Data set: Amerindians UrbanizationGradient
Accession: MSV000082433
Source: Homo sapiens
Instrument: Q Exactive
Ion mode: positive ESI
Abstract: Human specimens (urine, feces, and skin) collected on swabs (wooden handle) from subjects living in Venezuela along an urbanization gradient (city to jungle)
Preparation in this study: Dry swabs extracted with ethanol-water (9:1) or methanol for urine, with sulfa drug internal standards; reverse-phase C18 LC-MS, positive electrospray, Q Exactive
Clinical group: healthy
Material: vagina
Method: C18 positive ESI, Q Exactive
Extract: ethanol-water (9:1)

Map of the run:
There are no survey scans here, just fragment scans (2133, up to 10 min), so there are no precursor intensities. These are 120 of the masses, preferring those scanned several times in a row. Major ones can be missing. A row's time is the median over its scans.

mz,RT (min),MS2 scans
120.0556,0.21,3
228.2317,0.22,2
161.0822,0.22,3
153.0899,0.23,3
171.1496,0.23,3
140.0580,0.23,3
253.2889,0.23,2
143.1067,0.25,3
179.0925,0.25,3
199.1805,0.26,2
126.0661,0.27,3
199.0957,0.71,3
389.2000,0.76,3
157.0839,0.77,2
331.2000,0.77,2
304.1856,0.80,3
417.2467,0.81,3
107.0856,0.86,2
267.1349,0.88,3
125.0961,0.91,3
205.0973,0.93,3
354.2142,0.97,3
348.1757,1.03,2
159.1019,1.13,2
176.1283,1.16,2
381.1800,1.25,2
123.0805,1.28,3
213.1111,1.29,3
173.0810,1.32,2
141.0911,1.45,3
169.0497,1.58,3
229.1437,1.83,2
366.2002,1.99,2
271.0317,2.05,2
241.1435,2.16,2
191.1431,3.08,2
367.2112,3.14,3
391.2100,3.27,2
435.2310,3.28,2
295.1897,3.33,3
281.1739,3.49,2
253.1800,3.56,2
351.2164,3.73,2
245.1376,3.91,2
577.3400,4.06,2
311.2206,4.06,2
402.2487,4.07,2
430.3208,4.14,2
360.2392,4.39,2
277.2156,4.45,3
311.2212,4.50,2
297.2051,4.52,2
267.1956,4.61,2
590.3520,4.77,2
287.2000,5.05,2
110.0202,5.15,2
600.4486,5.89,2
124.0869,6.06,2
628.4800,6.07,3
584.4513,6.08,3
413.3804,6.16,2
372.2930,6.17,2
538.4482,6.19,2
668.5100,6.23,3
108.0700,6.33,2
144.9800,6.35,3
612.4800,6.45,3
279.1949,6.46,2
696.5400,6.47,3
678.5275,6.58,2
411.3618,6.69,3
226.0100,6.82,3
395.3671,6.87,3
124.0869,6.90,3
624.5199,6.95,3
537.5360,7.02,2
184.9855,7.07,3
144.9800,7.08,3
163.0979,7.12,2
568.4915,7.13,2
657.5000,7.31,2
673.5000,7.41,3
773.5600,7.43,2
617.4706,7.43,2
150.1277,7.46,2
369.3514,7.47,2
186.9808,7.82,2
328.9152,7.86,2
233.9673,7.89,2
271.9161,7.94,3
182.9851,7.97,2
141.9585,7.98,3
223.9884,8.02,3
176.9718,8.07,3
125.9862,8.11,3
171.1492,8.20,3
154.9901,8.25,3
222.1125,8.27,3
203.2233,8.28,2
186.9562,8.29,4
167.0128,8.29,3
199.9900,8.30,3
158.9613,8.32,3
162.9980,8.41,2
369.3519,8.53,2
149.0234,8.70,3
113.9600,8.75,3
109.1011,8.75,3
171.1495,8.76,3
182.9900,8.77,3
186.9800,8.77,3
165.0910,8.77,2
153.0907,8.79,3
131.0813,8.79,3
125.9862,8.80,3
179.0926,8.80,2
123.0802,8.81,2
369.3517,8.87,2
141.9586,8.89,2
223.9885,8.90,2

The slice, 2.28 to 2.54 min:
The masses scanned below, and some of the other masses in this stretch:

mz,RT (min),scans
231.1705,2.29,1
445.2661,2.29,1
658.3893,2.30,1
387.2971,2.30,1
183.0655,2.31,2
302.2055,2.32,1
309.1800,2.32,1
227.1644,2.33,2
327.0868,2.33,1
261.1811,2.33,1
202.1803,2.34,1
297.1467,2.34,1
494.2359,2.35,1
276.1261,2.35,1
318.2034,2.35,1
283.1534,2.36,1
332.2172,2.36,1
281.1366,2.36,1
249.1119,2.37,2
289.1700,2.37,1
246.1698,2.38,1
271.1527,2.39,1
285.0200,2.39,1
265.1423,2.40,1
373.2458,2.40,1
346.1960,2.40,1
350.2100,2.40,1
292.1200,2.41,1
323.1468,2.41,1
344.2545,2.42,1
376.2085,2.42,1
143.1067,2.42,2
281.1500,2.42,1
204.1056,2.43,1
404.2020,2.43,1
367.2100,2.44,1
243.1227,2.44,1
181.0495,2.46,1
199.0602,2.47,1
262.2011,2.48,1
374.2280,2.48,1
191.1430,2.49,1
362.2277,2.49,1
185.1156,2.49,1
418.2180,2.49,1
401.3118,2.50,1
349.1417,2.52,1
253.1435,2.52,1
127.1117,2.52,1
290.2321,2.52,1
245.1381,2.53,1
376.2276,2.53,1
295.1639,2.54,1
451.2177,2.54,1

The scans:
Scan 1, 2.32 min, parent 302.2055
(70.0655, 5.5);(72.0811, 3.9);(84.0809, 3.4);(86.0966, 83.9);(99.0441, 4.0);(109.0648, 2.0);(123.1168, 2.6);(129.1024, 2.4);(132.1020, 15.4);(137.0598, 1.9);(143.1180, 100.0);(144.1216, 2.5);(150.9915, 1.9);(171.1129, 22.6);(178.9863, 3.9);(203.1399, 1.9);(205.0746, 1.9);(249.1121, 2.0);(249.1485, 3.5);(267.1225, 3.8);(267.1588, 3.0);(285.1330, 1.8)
Ion C14H28N3O4+, likely [M+H]+ of C14H27N3O4; structure open.
Annotated peaks:
  70.0655 = C4H8N+
  86.0966 = C5H12N+
  132.1020 = C6H14NO2+
  143.1180 = C7H15N2O+
  171.1129 = C8H15N2O2+

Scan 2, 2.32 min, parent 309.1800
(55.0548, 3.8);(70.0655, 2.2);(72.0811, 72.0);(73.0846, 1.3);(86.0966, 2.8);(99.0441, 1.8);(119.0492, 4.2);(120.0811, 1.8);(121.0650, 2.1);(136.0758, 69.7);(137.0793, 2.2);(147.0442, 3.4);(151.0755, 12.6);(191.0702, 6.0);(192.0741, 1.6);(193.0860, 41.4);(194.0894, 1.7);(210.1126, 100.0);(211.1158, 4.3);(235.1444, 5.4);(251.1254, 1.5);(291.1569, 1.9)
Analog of Val-Tyr (CC(C)C(N)C(=O)NC(Cc1ccc(O)cc1)C(=O)O); mass difference +28.0313, +C2H4. Ion C16H25N2O4+, neutral C16H24N2O4. Treat the relationship as a lead only.
Annotated peaks:
  55.0548 = C4H7+
  72.0811 = C4H10N+
  119.0492 = C8H7O+
  136.0758 = C8H10NO+
  147.0442 = C9H7O2+
  151.0755 = C9H11O2+
  193.0860 = C11H13O3+
  210.1126 = C11H16NO3+ (loss of C5H9NO)
  235.1444 = C13H19N2O2+ (loss of C3H6O2)

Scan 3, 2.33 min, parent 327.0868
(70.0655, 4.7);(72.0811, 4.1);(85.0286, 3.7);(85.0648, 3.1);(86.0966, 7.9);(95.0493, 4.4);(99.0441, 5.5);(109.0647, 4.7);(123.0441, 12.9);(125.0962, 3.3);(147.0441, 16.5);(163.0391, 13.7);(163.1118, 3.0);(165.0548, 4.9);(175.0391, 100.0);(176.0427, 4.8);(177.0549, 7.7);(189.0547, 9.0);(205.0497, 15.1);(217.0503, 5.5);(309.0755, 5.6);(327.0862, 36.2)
The ion is C18H15O6+.
Annotated peaks:
  95.0493 = C6H7O+
  99.0441 = C5H7O2+
  109.0647 = C7H9O+
  123.0441 = C7H7O2+
  147.0441 = C9H7O2+
  163.0391 = C9H7O3+
  165.0548 = C9H9O3+
  175.0391 = C10H7O3+
  177.0549 = C10H9O3+
  189.0547 = C11H9O3+
  205.0497 = C11H9O4+
  217.0503 = C12H9O4+
  309.0755 = C18H13O5+ (loss of H2O)
  327.0862 = C18H15O6+ (precursor)

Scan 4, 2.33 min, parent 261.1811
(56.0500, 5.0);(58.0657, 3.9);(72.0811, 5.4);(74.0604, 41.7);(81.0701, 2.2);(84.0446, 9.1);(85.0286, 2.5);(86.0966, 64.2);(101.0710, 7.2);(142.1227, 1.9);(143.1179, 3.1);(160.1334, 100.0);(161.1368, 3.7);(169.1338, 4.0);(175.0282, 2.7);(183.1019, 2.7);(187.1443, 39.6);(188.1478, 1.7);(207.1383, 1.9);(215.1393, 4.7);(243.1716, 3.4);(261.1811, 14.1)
Level 3: related to the [M+H]+ ion of Thr-Ile, CCC(C)C(NC(=O)C(N)C(C)O)C(=O)O, with +C2H4 (+28.0313 Da). So [M+H]+ of C12H24N2O4. Treat the relationship as a lead only.
Annotated peaks:
  56.0500 = C3H6N+
  58.0657 = C3H8N+
  72.0811 = C4H10N+
  74.0604 = C3H8NO+
  84.0446 = C4H6NO+
  86.0966 = C5H12N+
  101.0710 = C4H9N2O+
  142.1227 = C8H16NO+
  143.1179 = C7H15N2O+
  160.1334 = C8H18NO2+
  169.1338 = C9H17N2O+ (loss of C3H8O3)
  183.1019 = C10H15O3+
  187.1443 = C9H19N2O2+ (loss of C3H6O2)
  215.1393 = C10H19N2O3+ (loss of C2H6O)
  243.1716 = C12H23N2O3+ (loss of H2O)
  261.1811 = C12H25N2O4+ (precursor)

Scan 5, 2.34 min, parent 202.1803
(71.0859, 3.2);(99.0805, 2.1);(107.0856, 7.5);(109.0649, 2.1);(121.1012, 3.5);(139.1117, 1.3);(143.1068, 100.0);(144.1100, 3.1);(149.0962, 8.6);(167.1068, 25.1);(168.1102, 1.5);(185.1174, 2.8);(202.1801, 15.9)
[M]+ of C11H24NO2, probably Hexanoylcholine, CCCCCC(=O)OCC[N+](C)(C)C. Class: Organonitrogen compounds.
Possible structures for C11H24NO2 [M]+ (probability):
  Hexanoylcholine, CCCCCC(=O)OCC[N+](C)(C)C (0.72)
  not listed (0.28)
Annotated peaks:
  107.0856 = C8H11+
  143.1068 = C8H15O2+ (piece *CCOC(=O)CCCCC)
  202.1801 = C11H24NO2+ (precursor)

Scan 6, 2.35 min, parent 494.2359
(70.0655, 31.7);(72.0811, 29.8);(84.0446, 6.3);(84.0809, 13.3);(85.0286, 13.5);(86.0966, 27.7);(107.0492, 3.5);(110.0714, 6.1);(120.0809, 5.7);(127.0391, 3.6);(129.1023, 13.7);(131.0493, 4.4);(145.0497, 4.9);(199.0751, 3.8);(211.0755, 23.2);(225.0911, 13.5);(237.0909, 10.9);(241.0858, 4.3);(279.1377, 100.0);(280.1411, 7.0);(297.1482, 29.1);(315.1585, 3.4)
The ion is C25H36NO9+.
Annotated peaks:
  85.0286 = C4H5O2+
  131.0493 = C9H7O+
  145.0497 = C6H9O4+
  211.0755 = C14H11O2+
  225.0911 = C15H13O2+
  237.0909 = C16H13O2+
  241.0858 = C15H13O3+
  297.1482 = C19H21O3+

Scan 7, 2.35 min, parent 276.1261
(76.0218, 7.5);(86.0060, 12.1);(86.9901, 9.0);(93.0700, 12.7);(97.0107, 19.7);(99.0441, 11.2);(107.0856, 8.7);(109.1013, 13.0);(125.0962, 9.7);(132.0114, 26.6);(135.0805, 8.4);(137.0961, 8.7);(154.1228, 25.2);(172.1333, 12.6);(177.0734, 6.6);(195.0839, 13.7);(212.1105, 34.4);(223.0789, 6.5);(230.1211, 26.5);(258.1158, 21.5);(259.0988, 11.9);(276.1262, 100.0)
[M+H]+ of C12H21NO4S; best candidate, uncertain: 2-(7-carboxyheptyl)-1,3-thiazolidine-4-carboxylic acid, O=C(O)CCCCCCCC1NC(C(=O)O)CS1. Class: Carboxylic acids and derivatives.
Possible structures for C12H21NO4S [M+H]+ (probability):
  2-(7-carboxyheptyl)-1,3-thiazolidine-4-carboxylic acid, O=C(O)CCCCCCCC1NC(C(=O)O)CS1 (0.68)
  not listed (0.32)
Annotated peaks:
  76.0218 = C2H6NS+
  86.0060 = C3H4NS+
  86.9901 = C3H3OS+
  93.0700 = C7H9+
  97.0107 = C5H5S+
  99.0441 = C5H7O2+
  107.0856 = C8H11+
  109.1013 = C8H13+
  132.0114 = C4H6NO2S+
  135.0805 = C9H11O+
  137.0961 = C9H13O+
  154.1228 = C9H16NO+
  172.1333 = C9H18NO2+
  177.0734 = C11H13S+
  195.0839 = C11H15OS+
  212.1105 = C11H18NOS+ (loss of CH2O2 + H2O)
  223.0789 = C12H15O2S+ (loss of 2 H2O + NH3)
  230.1211 = C11H20NO2S+ (loss of CH2O2)
  258.1158 = C12H20NO3S+ (loss of H2O)
  259.0988 = C12H19O4S+ (loss of NH3)
  276.1262 = C12H22NO4S+ (precursor)

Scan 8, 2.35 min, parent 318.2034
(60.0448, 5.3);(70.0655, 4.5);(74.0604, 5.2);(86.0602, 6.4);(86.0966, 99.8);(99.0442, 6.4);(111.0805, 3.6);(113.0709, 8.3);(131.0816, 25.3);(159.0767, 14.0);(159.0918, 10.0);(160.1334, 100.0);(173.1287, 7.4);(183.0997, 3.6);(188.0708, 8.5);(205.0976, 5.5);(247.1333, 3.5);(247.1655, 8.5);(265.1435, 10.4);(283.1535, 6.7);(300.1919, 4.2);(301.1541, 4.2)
Formula candidates: C14H28N3O5+ 0.51. The first would be C14H27N3O5 as [M+H]+. Under C14H28N3O5+: peaks explained: 300.1919 C14H26N3O4+, 247.1655 C11H23N2O4+, 205.0976 C11H13N2O2+, 173.1287 C8H17N2O2+, 160.1334 C8H18NO2+, 159.0918 C10H11N2+, 159.0767 C6H11N2O3+, 131.0816 C5H11N2O2+, 113.0709 C5H9N2O+, 99.0442 C5H7O2+, 86.0966 C5H12N+, 86.0602 C4H8NO+, 74.0604 C3H8NO+, 70.0655 C4H8N+, 60.0448 C2H6NO+.

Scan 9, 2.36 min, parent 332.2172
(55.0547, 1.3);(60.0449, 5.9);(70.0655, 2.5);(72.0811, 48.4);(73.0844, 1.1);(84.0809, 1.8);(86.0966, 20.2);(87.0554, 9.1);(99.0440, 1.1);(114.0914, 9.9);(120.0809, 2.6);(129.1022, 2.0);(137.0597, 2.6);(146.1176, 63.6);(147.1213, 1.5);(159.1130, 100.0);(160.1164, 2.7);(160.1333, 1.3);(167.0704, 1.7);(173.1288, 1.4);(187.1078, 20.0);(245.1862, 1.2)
Ion C15H30N3O5+, likely [M+H]+ of C15H29N3O5; structure open.
Annotated peaks:
  60.0449 = C2H6NO+
  72.0811 = C4H10N+
  86.0966 = C5H12N+
  87.0554 = C3H7N2O+
  114.0914 = C6H12NO+
  146.1176 = C7H16NO2+
  159.1130 = C7H15N2O2+
  187.1078 = C8H15N2O3+

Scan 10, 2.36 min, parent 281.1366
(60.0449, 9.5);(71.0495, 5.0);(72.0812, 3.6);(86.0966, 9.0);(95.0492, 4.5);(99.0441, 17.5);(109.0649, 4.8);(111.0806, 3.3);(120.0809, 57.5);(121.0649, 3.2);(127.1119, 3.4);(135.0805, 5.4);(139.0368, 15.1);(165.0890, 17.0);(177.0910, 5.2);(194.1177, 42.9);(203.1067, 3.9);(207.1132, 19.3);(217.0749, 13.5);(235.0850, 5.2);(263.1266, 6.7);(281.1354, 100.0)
Neutral losses: H2O to 263.1266. By mass alone: 120.0809 C8H10N+, 86.0966 C5H12N+, 72.0812 C4H10N+, 71.0495 C4H7O+, 60.0449 C2H6NO+. Commonly read as 120.0809 (phenylalanine immonium), 86.0966 (leucine or isoleucine immonium), though other structures fit.

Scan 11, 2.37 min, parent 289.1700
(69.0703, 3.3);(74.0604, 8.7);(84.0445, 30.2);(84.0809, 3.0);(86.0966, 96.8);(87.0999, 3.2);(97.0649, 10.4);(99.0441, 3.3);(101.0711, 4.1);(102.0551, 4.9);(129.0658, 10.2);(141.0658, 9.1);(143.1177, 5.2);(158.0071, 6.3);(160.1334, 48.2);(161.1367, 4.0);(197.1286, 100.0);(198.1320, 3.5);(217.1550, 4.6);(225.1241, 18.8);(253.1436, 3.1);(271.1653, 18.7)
By mass alone: 141.0658 C6H9N2O2+, 129.0658 C5H9N2O2+, 86.0966 C5H12N+, 84.0445 C4H6NO+, 74.0604 C3H8NO+. Commonly read as 86.0966 (leucine or isoleucine immonium), 84.0445 (glutamate or glutamine fragment), though other structures fit.

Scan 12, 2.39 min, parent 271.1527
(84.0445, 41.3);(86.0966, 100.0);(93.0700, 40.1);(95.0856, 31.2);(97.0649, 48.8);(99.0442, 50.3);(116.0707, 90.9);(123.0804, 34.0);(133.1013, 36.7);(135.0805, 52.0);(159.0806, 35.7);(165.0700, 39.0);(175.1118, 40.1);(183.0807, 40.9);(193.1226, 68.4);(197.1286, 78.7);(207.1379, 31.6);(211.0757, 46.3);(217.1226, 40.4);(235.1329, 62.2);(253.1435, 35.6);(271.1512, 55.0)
Neutral losses: H2O to 253.1435, 2 H2O to 235.1329, CH2O2 + H2O to 207.1379. Formula candidates: C8H24N4O4P+ 0.60. The first would be C8H23N4O4P as [M+H]+. Under C8H24N4O4P+: fragment formulas: 253.1435 C8H22N4O3P+, 97.0649 C6H9O+, 86.0966 C5H12N+, 84.0445 C4H6NO+.

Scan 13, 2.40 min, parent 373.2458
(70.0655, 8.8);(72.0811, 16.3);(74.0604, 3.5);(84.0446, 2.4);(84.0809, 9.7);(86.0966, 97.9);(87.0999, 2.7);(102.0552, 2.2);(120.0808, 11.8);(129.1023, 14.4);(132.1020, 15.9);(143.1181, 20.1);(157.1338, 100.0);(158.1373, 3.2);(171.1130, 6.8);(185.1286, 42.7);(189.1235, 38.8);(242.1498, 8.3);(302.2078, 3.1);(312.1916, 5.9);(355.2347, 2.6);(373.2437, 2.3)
Ion C17H33N4O5+, likely [M+H]+ of C17H32N4O5; structure open. Class: Polypeptides.
Annotated peaks:
  70.0655 = C4H8N+
  72.0811 = C4H10N+
  84.0809 = C5H10N+
  86.0966 = C5H12N+
  120.0808 = C8H10N+
  129.1023 = C6H13N2O+
  132.1020 = C6H14NO2+
  143.1181 = C7H15N2O+
  157.1338 = C8H17N2O+
  171.1130 = C8H15N2O2+
  185.1286 = C9H17N2O2+
  189.1235 = C8H17N2O3+
  242.1498 = C11H20N3O3+
  312.1916 = C15H26N3O4+ (loss of C2H7NO)
  373.2437 = C17H33N4O5+ (precursor)

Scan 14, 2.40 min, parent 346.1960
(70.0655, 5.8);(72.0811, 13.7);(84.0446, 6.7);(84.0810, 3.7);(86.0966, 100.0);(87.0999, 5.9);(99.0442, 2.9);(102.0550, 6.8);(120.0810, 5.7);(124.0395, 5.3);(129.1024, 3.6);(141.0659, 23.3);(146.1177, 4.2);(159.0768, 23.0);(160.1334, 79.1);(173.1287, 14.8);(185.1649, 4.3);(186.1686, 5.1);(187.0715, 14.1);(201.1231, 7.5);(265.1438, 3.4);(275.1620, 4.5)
By mass alone: 141.0659 C6H9N2O2+, 120.0810 C8H10N+, 102.0550 C4H8NO2+, 86.0966 C5H12N+, 84.0446 C4H6NO+, 72.0811 C4H10N+, 70.0655 C4H8N+. Commonly read as 86.0966 (leucine or isoleucine immonium), though other structures fit.

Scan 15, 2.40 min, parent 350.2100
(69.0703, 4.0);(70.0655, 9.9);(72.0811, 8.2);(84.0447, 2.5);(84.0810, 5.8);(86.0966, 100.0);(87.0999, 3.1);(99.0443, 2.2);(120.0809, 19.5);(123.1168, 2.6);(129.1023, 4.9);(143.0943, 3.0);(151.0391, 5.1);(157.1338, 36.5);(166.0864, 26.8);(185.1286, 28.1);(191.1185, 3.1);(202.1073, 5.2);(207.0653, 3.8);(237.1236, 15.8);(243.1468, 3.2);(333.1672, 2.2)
Likely Ile-Ala-Phe, CCC(C)C(N)C(=O)NC(C)C(=O)NC(Cc1ccccc1)C(=O)O or a close isomer (C18H27N3O4, [M+H]+). Class: Polypeptides.
Annotated peaks:
  70.0655 = C4H8N+
  72.0811 = C4H10N+
  84.0810 = C5H10N+
  86.0966 = C5H12N+
  120.0809 = C8H10N+
  129.1023 = C6H13N2O+
  151.0391 = C8H7O3+
  157.1338 = C8H17N2O+
  166.0864 = C9H12NO2+
  185.1286 = C9H17N2O2+
  202.1073 = C9H16NO4+
  237.1236 = C12H17N2O3+

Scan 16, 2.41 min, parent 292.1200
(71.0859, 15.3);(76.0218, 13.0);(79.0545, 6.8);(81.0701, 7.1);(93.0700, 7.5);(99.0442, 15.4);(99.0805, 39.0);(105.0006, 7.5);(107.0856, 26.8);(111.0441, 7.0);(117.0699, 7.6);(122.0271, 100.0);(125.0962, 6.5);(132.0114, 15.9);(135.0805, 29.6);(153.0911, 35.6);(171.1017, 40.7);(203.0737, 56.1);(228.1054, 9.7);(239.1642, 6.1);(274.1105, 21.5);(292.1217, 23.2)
Ion C12H22NO5S+, likely [M+H]+ of C12H21NO5S; structure open. Class: Carboxylic acids and derivatives.
Annotated peaks:
  71.0859 = C5H11+
  76.0218 = C2H6NS+
  79.0545 = C6H7+
  81.0701 = C6H9+
  93.0700 = C7H9+
  99.0442 = C5H7O2+
  99.0805 = C6H11O+
  105.0006 = C3H5O2S+
  107.0856 = C8H11+
  111.0441 = C6H7O2+
  117.0699 = C9H9+
  122.0271 = C3H8NO2S+
  132.0114 = C4H6NO2S+
  135.0805 = C9H11O+
  153.0911 = C9H13O2+
  171.1017 = C9H15O3+
  203.0737 = C9H15O3S+ (loss of C3H7NO2)
  228.1054 = C11H18NO2S+ (loss of CH2O2 + H2O)
  274.1105 = C12H20NO4S+ (loss of H2O)
  292.1217 = C12H22NO5S+ (precursor)

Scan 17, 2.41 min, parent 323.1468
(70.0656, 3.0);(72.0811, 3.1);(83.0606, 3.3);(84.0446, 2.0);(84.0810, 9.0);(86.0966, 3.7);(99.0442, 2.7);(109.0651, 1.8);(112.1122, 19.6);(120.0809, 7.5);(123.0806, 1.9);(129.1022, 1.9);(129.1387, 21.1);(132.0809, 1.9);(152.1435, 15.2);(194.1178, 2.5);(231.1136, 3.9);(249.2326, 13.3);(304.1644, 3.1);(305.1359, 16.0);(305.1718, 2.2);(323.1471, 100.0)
Neutral losses: H2O to 305.1359. By mass alone: 152.1435 C10H18N+, 132.0809 C9H10N+, 129.1387 C7H17N2+, 120.0809 C8H10N+, 112.1122 C7H14N+, 109.0651 C7H9O+, 86.0966 C5H12N+, 84.0810 C5H10N+, 84.0446 C4H6NO+, 83.0606 C4H7N2+, 72.0811 C4H10N+, 70.0656 C4H8N+. Commonly read as 120.0809 (phenylalanine immonium), 86.0966 (leucine or isoleucine immonium), 84.0810 (lysine or pipecolate immonium), though other structures fit.

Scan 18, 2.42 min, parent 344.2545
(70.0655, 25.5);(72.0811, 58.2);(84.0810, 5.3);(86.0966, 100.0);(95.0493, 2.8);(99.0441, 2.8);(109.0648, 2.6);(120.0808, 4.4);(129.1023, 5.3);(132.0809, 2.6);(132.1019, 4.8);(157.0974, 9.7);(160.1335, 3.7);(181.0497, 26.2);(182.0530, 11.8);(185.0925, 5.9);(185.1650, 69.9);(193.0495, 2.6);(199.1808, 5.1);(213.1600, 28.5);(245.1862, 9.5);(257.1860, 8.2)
Ion C17H34N3O4+, likely [M+H]+ of C17H33N3O4; structure open. Class: Polypeptides.
Possible structures for C17H33N3O4 [M+H]+ (probability):
  Val-Ile-Ile, CCC(C)C(NC(=O)C(NC(=O)C(N)C(C)C)C(C)CC)C(=O)O (0.06)
  Val-Ile-Leu, CCC(C)C(NC(=O)C(N)C(C)C)C(=O)NC(CC(C)C)C(=O)O (0.04)
  Val-Leu-Ile, CCC(C)C(NC(=O)C(CC(C)C)NC(=O)C(N)C(C)C)C(=O)O (0.03)
  not listed (0.87)
Annotated peaks:
  70.0655 = C4H8N+
  72.0811 = C4H10N+
  84.0810 = C5H10N+
  86.0966 = C5H12N+
  120.0808 = C8H10N+
  129.1023 = C6H13N2O+
  132.1019 = C6H14NO2+
  157.0974 = C7H13N2O2+
  181.0497 = C9H9O4+
  185.0925 = C8H13N2O3+
  185.1650 = C10H21N2O+
  199.1808 = C11H23N2O+
  213.1600 = C11H21N2O2+
  245.1862 = C12H25N2O3+ (loss of C5H9NO)
  257.1860 = C13H25N2O3+ (loss of C4H9NO)

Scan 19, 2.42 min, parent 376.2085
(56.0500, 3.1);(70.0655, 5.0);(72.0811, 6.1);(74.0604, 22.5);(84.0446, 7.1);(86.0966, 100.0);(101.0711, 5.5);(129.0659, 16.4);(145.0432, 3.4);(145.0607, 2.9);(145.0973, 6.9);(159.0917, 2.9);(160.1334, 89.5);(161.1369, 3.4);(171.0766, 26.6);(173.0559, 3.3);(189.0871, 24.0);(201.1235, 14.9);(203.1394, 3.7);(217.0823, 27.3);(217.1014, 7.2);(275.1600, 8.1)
Ion C16H30N3O7+, likely [M+H]+ of C16H29N3O7; structure open. Class: Polypeptides.
Possible structures for C16H29N3O7 [M+H]+ (probability):
  CCOC(=O)C(CC(C)C)NC(=O)C(CC(=O)O)NC(=O)C(N)C(C)O (in silico) (0.13)
  not listed (0.87)
Annotated peaks:
  70.0655 = C4H8N+
  72.0811 = C4H10N+
  74.0604 = C3H8NO+
  84.0446 = C4H6NO+
  86.0966 = C5H12N+
  101.0711 = C4H9N2O+
  129.0659 = C5H9N2O2+
  145.0973 = C6H13N2O2+
  160.1334 = C8H18NO2+
  171.0766 = C7H11N2O3+
  189.0871 = C7H13N2O4+
  201.1235 = C9H17N2O3+
  217.0823 = C8H13N2O5+
  275.1600 = C12H23N2O5+

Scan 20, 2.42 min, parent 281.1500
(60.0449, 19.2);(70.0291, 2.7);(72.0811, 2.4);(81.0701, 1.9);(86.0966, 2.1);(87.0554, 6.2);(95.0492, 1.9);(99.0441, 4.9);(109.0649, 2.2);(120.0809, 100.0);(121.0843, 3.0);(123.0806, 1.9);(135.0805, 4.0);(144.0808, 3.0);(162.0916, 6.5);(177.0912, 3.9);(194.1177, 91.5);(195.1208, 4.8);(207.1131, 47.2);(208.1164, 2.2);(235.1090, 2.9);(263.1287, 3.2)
Likely CCOC(=O)C(Cc1ccccc1)NC(=O)C(N)CO or a close isomer (C14H20N2O4, [M+H]+). Class: Carboxylic acids and derivatives.
Annotated peaks:
  60.0449 = C2H6NO+
  87.0554 = C3H7N2O+
  99.0441 = C5H7O2+
  120.0809 = C8H10N+
  135.0805 = C9H11O+
  162.0916 = C10H12NO+
  194.1177 = C11H16NO2+ (loss of C3H5NO2)
  207.1131 = C11H15N2O2+ (loss of C3H6O2)

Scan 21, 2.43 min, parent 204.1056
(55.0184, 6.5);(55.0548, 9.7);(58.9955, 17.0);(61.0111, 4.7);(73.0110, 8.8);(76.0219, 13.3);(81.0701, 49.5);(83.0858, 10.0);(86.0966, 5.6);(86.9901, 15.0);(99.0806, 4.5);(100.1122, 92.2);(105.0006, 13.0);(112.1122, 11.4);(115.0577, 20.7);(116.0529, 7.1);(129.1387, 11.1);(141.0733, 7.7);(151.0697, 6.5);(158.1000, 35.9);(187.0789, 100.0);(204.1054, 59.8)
Ion C9H18NO2S+, likely [M+H]+ of C9H17NO2S; structure open. Class: Carboxylic acids and derivatives.
Possible structures for C9H17NO2S [M+H]+ (probability):
  2-pentyl-1,3-thiazolidine-4-carboxylic acid, CCCCCC1NC(C(=O)O)CS1 (0.27)
  2-pentan-2-yl-1,3-thiazolidine-4-carboxylic acid, CCCC(C)C1NC(C(=O)O)CS1 (0.12)
  CC(C)CCC1NC(C(=O)O)CS1 (in silico) (0.04)
  CCC(C)CC1NC(C(=O)O)CS1 (in silico) (0.03)
  not listed (0.54)
Annotated peaks:
  55.0184 = C3H3O+
  55.0548 = C4H7+
  58.9955 = C2H3S+
  61.0111 = C2H5S+
  73.0110 = C3H5S+
  76.0219 = C2H6NS+
  81.0701 = C6H9+
  83.0858 = C6H11+
  86.0966 = C5H12N+
  86.9901 = C3H3OS+
  99.0806 = C6H11O+
  100.1122 = C6H14N+
  105.0006 = C3H5O2S+ (loss of C6H13N)
  112.1122 = C7H14N+ (loss of C2H4O2S)
  115.0577 = C6H11S+ (loss of C3H7NO2)
  116.0529 = C5H10NS+ (loss of C4H8O2)
  141.0733 = C8H13S+ (loss of CH5NO2)
  158.1000 = C8H16NS+ (loss of CH2O2)
  187.0789 = C9H15O2S+ (loss of NH3)
  204.1054 = C9H18NO2S+ (precursor)

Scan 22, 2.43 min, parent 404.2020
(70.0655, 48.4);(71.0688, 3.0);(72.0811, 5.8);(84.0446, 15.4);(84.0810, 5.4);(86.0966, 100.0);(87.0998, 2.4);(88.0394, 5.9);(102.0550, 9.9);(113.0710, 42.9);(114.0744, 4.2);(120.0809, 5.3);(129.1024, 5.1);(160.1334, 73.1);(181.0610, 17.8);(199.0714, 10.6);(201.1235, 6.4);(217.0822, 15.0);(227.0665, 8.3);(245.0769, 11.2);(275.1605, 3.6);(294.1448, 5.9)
Ion C17H30N3O8+, likely [M+H]+ of C17H29N3O8; structure open. Class: Polypeptides.
Annotated peaks:
  70.0655 = C4H8N+
  72.0811 = C4H10N+
  84.0446 = C4H6NO+
  84.0810 = C5H10N+
  86.0966 = C5H12N+
  88.0394 = C3H6NO2+
  102.0550 = C4H8NO2+
  113.0710 = C5H9N2O+
  120.0809 = C8H10N+
  129.1024 = C6H13N2O+
  160.1334 = C8H18NO2+
  181.0610 = C8H9N2O3+
  199.0714 = C8H11N2O4+
  201.1235 = C9H17N2O3+
  217.0822 = C8H13N2O5+
  227.0665 = C9H11N2O5+
  245.0769 = C9H13N2O6+
  294.1448 = C14H20N3O4+

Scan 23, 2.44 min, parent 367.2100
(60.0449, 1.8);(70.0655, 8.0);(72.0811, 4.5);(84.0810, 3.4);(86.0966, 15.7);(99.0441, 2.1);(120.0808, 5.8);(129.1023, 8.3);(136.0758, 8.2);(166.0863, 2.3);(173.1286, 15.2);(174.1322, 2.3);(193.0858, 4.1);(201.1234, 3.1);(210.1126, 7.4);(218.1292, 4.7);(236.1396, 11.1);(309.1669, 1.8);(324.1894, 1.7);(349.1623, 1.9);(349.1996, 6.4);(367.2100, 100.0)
Neutral losses: H2O to 349.1996. By mass alone: 120.0808 C8H10N+, 86.0966 C5H12N+, 84.0810 C5H10N+, 72.0811 C4H10N+, 70.0655 C4H8N+, 60.0449 C2H6NO+. Commonly read as 120.0808 (phenylalanine immonium), 86.0966 (leucine or isoleucine immonium), 84.0810 (lysine or pipecolate immonium), though other structures fit.

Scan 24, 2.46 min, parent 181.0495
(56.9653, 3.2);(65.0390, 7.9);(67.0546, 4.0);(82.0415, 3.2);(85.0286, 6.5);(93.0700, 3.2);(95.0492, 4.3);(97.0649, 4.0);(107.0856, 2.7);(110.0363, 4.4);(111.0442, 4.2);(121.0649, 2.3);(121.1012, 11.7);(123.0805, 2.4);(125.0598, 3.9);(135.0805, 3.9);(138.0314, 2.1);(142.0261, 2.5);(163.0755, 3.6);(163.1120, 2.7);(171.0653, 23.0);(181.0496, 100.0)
[M+H-H2O]+ of C9H10O5; best candidate, uncertain: Syringic acid, COc1cc(C(=O)O)cc(OC)c1O.

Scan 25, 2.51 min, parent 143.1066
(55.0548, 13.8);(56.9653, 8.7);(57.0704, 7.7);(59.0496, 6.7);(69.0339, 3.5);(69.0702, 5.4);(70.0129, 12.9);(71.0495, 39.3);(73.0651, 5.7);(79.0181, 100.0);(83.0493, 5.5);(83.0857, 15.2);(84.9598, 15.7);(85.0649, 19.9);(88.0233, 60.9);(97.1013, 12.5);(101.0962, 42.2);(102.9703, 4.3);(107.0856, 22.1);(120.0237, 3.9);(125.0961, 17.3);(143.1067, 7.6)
Ion C8H15O2+, likely [M+H]+ of C8H14O2; structure open. Much of the strong signal is not assigned to this ion.

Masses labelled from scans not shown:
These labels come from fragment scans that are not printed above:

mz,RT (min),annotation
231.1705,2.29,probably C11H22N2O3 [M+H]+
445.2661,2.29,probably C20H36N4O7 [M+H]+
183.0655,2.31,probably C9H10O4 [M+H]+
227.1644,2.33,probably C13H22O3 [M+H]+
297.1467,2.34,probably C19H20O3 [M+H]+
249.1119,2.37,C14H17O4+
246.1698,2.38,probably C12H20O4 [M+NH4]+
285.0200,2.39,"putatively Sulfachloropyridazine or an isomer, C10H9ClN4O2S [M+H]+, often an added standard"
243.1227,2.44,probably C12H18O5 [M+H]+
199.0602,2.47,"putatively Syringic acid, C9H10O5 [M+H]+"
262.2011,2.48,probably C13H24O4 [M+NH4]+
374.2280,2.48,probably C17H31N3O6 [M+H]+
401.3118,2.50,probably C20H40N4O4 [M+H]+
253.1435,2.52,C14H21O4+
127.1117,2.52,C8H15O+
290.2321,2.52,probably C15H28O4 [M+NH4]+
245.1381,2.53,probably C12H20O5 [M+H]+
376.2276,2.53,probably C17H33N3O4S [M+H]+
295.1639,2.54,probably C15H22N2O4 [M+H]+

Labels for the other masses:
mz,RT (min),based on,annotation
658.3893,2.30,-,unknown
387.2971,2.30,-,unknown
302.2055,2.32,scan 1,probably C14H27N3O4 [M+H]+
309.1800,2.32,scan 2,C16H25N2O4+
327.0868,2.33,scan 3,C18H15O6+
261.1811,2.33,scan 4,probably C12H24N2O4 [M+H]+
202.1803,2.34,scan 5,"likely Hexanoylcholine, C11H24NO2 [M]+"
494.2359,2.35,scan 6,C25H36NO9+
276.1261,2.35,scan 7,"tentatively 2-(7-carboxyheptyl)-1,3-thiazolidine-4-carboxylic acid, C12H21NO4S [M+H]+"
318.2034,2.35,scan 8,unknown
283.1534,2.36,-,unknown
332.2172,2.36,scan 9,probably C15H29N3O5 [M+H]+
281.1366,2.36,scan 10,unknown
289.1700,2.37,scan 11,unknown
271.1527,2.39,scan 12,unknown
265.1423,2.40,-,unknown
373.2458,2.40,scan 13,probably C17H32N4O5 [M+H]+
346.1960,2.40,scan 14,unknown
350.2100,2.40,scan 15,"likely Ile-Ala-Phe or an isomer, C18H27N3O4 [M+H]+"
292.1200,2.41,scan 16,probably C12H21NO5S [M+H]+
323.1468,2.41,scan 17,unknown
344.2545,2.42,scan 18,probably C17H33N3O4 [M+H]+
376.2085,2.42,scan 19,probably C16H29N3O7 [M+H]+
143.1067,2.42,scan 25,probably C8H14O2 [M+H]+ (the spectrum may be mixed)
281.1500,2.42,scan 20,"likely CCOC(=O)C(Cc1ccccc1)NC(=O)C(N)CO or an isomer, C14H20N2O4 [M+H]+"
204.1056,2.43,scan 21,probably C9H17NO2S [M+H]+
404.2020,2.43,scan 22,probably C17H29N3O8 [M+H]+
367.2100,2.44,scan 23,unknown
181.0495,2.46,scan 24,"tentatively Syringic acid, C9H10O5 [M+H-H2O]+"
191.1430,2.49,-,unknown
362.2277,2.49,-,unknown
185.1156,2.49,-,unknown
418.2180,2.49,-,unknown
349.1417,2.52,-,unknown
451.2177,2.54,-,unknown